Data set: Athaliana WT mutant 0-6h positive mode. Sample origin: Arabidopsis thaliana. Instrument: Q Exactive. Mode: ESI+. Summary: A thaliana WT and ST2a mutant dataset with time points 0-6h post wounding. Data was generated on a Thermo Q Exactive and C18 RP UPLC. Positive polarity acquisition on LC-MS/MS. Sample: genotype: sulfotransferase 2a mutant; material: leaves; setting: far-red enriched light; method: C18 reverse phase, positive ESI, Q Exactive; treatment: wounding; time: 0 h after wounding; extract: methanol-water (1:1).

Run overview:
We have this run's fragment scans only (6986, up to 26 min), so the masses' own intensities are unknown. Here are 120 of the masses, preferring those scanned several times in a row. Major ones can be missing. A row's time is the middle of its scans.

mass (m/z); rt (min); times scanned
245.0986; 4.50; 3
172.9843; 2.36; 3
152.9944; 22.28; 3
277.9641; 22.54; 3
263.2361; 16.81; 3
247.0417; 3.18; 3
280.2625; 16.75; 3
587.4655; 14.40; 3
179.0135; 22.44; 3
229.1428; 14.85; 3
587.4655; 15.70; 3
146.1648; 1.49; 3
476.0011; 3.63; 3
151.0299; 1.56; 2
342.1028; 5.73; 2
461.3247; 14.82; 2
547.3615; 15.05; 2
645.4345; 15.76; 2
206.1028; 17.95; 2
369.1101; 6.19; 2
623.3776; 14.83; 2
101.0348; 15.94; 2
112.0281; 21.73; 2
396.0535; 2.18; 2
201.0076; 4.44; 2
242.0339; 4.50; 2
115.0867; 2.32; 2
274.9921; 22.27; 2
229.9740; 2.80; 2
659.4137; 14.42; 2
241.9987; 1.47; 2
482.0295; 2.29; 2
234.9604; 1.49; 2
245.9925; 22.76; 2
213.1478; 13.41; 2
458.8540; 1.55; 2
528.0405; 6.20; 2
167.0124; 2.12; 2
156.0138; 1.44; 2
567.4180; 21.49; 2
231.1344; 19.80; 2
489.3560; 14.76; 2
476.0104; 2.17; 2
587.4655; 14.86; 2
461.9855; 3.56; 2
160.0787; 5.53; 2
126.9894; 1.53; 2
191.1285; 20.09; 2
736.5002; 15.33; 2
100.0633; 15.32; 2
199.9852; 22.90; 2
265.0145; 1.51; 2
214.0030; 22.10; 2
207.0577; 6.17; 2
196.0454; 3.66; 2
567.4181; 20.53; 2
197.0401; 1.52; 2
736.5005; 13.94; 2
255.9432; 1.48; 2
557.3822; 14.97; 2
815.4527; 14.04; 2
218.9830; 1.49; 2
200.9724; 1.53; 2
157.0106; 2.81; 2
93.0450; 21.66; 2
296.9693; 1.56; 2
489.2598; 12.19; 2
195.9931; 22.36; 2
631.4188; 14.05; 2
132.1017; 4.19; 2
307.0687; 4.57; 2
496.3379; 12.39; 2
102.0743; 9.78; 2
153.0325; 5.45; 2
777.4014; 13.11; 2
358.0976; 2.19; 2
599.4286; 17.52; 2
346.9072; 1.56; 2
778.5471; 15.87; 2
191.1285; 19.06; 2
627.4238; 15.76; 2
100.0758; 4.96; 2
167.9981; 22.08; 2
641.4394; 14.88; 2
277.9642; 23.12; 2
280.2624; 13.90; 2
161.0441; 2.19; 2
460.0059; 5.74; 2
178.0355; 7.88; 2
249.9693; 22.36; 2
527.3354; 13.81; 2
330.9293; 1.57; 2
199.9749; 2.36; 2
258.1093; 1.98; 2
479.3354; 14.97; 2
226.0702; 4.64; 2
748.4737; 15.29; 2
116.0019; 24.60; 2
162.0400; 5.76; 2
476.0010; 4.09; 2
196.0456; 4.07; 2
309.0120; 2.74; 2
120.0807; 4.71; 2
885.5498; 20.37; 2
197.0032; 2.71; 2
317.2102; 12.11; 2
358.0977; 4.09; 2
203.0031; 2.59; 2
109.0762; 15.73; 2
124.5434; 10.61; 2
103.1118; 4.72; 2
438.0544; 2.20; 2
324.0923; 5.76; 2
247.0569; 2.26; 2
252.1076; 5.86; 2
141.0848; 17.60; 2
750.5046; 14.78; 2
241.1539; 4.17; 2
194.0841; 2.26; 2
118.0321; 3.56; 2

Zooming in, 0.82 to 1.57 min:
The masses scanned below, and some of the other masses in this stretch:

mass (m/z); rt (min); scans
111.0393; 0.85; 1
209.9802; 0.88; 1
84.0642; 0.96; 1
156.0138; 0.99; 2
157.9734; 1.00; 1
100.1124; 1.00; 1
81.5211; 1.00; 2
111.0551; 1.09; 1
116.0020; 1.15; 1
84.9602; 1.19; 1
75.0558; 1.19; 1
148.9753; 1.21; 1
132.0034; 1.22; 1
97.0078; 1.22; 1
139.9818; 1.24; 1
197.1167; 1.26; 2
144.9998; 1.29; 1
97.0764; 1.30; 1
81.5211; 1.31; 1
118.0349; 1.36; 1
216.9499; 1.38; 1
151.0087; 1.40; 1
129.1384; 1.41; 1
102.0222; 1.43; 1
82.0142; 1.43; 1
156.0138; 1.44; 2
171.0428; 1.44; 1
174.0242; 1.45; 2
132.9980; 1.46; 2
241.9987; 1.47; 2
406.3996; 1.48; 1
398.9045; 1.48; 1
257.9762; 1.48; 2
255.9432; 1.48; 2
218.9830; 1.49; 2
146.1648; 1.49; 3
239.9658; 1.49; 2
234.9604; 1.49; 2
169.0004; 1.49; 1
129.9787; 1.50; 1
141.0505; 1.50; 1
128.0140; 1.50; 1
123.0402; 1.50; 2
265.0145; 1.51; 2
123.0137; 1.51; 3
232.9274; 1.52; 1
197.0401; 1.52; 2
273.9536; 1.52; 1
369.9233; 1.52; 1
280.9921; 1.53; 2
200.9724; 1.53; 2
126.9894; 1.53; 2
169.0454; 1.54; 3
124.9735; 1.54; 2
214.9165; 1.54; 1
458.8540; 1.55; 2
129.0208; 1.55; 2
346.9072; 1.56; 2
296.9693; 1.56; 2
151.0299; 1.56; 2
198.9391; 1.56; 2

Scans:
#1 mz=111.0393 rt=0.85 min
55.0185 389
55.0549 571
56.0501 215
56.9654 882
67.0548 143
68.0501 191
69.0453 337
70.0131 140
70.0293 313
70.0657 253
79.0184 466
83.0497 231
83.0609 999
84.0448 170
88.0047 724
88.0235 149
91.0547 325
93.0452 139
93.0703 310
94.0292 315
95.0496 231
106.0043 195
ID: Formula: undetermined. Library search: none.

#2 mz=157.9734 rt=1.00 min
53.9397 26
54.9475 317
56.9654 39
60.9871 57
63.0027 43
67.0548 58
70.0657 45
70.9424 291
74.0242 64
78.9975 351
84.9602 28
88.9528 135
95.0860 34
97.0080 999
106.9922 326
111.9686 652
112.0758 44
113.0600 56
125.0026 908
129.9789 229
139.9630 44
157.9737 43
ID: Precursor loses CO to 129.9789, CH2O2 to 111.9686. Formula: undetermined. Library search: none.

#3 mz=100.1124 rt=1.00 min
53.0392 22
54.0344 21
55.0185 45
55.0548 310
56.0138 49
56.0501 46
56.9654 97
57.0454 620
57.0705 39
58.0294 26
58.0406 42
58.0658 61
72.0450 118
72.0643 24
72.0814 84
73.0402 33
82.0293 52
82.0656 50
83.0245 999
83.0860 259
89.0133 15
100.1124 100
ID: Best ion formula, uncertain: C6H14N+.

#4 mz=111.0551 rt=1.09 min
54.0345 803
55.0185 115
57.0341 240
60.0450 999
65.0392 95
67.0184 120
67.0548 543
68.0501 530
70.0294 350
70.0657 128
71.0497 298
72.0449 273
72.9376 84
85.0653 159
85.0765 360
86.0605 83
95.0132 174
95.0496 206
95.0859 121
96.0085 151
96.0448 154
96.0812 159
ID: The ion is C5H7N2O+.

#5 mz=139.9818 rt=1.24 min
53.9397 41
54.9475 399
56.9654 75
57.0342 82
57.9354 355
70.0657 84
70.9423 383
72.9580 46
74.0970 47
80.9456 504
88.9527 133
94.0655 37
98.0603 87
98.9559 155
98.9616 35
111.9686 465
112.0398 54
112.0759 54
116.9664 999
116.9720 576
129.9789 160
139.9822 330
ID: Likely inorganic or metal-containing ion. Confidence 0.80.

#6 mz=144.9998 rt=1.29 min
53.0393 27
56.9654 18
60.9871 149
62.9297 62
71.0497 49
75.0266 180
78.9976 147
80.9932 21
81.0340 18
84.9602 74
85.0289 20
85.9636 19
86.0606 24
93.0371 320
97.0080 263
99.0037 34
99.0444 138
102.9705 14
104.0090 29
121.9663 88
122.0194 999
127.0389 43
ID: Likely inorganic or metal-containing ion. A better scan would help confirm this. Confidence 0.78.

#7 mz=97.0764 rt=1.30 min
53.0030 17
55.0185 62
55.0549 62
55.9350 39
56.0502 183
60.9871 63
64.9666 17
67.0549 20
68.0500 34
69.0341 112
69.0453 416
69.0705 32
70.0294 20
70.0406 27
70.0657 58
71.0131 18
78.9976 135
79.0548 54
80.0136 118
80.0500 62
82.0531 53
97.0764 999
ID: Precursor loses NH3 to 80.0500, HCN to 70.0657, C2H4 to 69.0453. Low-mass fragments fit 80.0500 C5H6N+, 70.0657 C4H8N+, 69.0705 C5H9+, 69.0453 C3H5N2+, 68.0500 C4H6N+, 56.0502 C3H6N+, 55.0549 C4H7+. Formula: undetermined. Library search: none.

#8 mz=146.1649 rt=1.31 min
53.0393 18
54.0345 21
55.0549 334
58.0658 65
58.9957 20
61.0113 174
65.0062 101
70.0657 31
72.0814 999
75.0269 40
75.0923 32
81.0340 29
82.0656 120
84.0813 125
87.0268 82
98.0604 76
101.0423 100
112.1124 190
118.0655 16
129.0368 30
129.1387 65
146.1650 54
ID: Neutral formula C7H19N3 ([M+H]+); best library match spermidine, SMILES NCCCCNCCCN. Class: Organonitrogen compounds.
Peak assignments:
  146.1650 = C7H20N3+ precursor
  129.1387 = C7H17N2+
  75.0923 = C3H11N2+
  72.0814 = C4H10N+ from *CCCCN
  70.0657 = C4H8N+
  58.0658 = C3H8N+
  55.0549 = C4H7+

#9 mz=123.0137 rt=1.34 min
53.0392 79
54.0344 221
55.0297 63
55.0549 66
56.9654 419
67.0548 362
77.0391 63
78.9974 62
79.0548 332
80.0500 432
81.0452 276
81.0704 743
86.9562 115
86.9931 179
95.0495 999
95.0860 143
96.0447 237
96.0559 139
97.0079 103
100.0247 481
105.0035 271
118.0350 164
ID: Probably not a sample metabolite as such: magnesium adduct ion, MgC2H6NO2Na+. A better scan would help confirm this. Confidence 0.77.

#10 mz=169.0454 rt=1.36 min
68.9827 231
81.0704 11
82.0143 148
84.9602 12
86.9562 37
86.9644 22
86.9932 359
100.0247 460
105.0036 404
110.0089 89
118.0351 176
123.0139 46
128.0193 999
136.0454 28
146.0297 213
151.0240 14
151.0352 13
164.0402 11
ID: Probably not a sample metabolite as such: magnesium adduct ion, MgC5H9N2O3+. Confidence 0.85.

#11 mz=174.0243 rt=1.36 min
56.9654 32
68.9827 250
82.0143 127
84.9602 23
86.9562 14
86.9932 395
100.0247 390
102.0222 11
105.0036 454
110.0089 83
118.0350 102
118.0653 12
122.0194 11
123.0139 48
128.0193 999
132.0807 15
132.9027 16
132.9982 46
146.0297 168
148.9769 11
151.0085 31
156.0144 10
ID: Probably not a sample metabolite as such: magnesium adduct ion, MgC4H8NO5+. Confidence 0.90.

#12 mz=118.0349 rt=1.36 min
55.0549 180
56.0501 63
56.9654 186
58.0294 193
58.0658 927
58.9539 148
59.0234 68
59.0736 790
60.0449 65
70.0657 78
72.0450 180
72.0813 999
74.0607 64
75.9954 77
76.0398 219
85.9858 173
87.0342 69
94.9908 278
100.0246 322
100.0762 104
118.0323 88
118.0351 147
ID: Precursor loses H2O to 100.0246. Formula: undetermined. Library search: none.

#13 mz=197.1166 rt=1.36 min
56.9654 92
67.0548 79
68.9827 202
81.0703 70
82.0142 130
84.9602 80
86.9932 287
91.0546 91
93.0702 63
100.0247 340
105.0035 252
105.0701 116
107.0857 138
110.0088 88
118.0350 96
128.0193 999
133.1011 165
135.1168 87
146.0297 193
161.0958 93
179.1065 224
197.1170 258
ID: The ion is C11H17O3+. Much of the strong signal is not assigned to this ion.

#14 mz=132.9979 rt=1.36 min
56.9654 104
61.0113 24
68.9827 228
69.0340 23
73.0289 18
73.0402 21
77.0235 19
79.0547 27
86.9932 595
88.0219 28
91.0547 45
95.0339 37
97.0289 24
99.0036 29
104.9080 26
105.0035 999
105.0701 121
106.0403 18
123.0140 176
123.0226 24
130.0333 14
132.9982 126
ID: Probably not a sample metabolite as such: magnesium adduct ion, MgC2H5O5+. Confidence 0.97.

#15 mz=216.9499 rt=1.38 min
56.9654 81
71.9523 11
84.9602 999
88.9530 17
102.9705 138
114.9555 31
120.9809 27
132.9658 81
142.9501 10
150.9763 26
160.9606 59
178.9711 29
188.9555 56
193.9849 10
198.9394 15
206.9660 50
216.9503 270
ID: Likely inorganic or metal-containing ion. Confidence 0.80.

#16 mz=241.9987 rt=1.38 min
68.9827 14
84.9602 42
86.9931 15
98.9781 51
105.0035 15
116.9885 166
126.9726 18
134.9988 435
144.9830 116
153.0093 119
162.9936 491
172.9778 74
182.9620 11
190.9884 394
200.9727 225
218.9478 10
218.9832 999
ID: Likely inorganic or metal-containing ion. A better scan would help confirm this. Confidence 0.78.

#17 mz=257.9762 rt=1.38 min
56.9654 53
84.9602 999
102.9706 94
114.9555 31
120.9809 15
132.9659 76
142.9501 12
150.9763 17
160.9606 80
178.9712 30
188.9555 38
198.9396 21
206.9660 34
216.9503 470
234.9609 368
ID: Likely inorganic or metal-containing ion. Confidence 0.80.

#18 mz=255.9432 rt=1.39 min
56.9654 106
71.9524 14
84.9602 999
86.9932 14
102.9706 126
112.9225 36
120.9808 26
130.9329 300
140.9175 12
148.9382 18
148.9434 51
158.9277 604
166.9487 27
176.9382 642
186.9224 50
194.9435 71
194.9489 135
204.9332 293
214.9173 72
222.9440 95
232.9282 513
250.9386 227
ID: Likely inorganic or metal-containing ion. Confidence 0.80.

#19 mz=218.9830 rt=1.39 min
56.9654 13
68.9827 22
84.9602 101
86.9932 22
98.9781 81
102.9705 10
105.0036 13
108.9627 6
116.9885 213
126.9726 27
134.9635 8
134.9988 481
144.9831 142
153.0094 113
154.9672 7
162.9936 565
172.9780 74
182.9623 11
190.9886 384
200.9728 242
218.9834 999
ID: Best ion formula, uncertain: C7H4N2NaO3S+. The call may need more than this one scan. Confidence 0.69.
Peak assignments:
  218.9834 = C7H4N2NaO3S+ precursor
  190.9886 = C6H4N2NaO2S+
  162.9936 = C5H4N2NaOS+
  134.9988 = C4H4N2NaS+
  98.9781 = C3HNOS+•

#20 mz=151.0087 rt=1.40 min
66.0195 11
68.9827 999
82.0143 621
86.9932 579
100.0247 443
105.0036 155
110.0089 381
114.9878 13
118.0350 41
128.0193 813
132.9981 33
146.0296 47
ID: Probably not a sample metabolite as such: magnesium adduct ion, MgC3H6NO3Na+. Confidence 0.81.

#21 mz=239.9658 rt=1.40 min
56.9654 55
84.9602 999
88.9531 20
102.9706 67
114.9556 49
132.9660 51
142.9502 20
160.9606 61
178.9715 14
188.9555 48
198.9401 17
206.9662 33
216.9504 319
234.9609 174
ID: Likely inorganic or metal-containing ion. Confidence 0.80.

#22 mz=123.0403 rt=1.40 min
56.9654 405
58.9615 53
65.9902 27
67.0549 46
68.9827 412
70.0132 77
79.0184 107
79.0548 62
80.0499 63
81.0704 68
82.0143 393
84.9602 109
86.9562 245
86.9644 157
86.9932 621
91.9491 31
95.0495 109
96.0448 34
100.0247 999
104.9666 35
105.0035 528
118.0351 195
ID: Probably not a sample metabolite as such: magnesium adduct ion, MgC4H7N2O+. Confidence 0.74.

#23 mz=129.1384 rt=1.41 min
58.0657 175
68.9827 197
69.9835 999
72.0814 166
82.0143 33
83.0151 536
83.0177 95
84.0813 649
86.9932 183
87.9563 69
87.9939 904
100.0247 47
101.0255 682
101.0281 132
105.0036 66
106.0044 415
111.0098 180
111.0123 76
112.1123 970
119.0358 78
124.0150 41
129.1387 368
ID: Comes out with scan 8, and the two masses fit one molecule, C7H19N3, as [M+H]+ there and [M+H-NH3]+ here. The ion is then C7H17N2+.

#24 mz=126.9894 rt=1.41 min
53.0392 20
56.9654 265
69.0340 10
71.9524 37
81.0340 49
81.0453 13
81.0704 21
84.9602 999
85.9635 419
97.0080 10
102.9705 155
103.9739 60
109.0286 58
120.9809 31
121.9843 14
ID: Likely inorganic or metal-containing ion. Confidence 0.80.

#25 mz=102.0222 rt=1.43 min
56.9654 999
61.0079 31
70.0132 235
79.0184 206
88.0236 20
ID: Precursor loses C2H7N to 56.9654. Formula: undetermined. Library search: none.

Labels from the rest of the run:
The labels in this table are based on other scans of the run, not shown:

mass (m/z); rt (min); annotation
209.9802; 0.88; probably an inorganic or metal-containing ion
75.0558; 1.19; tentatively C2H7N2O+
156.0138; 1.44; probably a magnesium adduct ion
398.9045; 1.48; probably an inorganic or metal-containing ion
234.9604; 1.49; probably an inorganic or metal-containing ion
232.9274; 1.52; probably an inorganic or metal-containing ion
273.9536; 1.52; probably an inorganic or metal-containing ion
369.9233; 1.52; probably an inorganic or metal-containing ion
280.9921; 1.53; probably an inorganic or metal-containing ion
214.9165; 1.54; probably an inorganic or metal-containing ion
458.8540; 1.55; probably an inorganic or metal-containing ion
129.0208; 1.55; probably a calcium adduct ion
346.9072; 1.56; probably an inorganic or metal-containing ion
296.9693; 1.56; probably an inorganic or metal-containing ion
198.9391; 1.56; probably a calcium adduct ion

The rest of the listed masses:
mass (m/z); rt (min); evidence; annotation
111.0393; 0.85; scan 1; not assigned
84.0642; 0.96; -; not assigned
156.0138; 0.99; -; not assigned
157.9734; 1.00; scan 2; not assigned
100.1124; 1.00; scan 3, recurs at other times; tentatively C6H14N+ (perhaps background, or a peak's tail)
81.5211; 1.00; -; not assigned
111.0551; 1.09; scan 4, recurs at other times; probably C5H7N2O+ (perhaps background, or a peak's tail)
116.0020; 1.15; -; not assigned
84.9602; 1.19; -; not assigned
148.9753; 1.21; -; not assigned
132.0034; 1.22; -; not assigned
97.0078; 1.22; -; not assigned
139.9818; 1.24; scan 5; probably an inorganic or metal-containing ion
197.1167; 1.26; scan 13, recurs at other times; probably C11H17O3+ (the spectrum may be mixed) (perhaps background, or a peak's tail)
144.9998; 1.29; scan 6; probably an inorganic or metal-containing ion
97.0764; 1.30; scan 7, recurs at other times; not assigned (perhaps background, or a peak's tail)
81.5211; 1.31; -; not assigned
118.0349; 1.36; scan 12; not assigned
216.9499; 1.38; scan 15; probably an inorganic or metal-containing ion
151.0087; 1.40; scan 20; probably a magnesium adduct ion
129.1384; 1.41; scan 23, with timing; probably [M+H-NH3]+ of the molecule that gives 146.1648 (putatively spermidine)
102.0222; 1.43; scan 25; not assigned
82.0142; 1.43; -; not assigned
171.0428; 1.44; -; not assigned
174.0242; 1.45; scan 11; probably a magnesium adduct ion
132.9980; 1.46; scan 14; probably a magnesium adduct ion
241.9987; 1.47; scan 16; probably an inorganic or metal-containing ion
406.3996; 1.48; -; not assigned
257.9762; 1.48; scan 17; probably an inorganic or metal-containing ion
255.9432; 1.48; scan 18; probably an inorganic or metal-containing ion
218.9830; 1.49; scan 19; tentatively C7H4N2NaO3S+
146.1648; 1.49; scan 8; putatively spermidine, C7H19N3 [M+H]+
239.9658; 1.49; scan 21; probably an inorganic or metal-containing ion
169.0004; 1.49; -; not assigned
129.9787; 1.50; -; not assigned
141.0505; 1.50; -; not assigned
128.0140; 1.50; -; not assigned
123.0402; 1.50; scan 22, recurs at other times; probably a magnesium adduct ion (perhaps background, or a peak's tail)
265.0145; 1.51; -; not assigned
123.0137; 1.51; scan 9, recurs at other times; probably a magnesium adduct ion (perhaps background, or a peak's tail)
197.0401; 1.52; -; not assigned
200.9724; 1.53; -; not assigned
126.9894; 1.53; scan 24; probably an inorganic or metal-containing ion
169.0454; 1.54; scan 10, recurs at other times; probably a magnesium adduct ion (perhaps background, or a peak's tail)
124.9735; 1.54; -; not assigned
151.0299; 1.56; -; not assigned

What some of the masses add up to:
- At 1.49 min, 2 masses probably come from one molecule, putatively spermidine (C7H19N3): 146.1648 [M+H]+ and 129.1384 [M+H-NH3]+.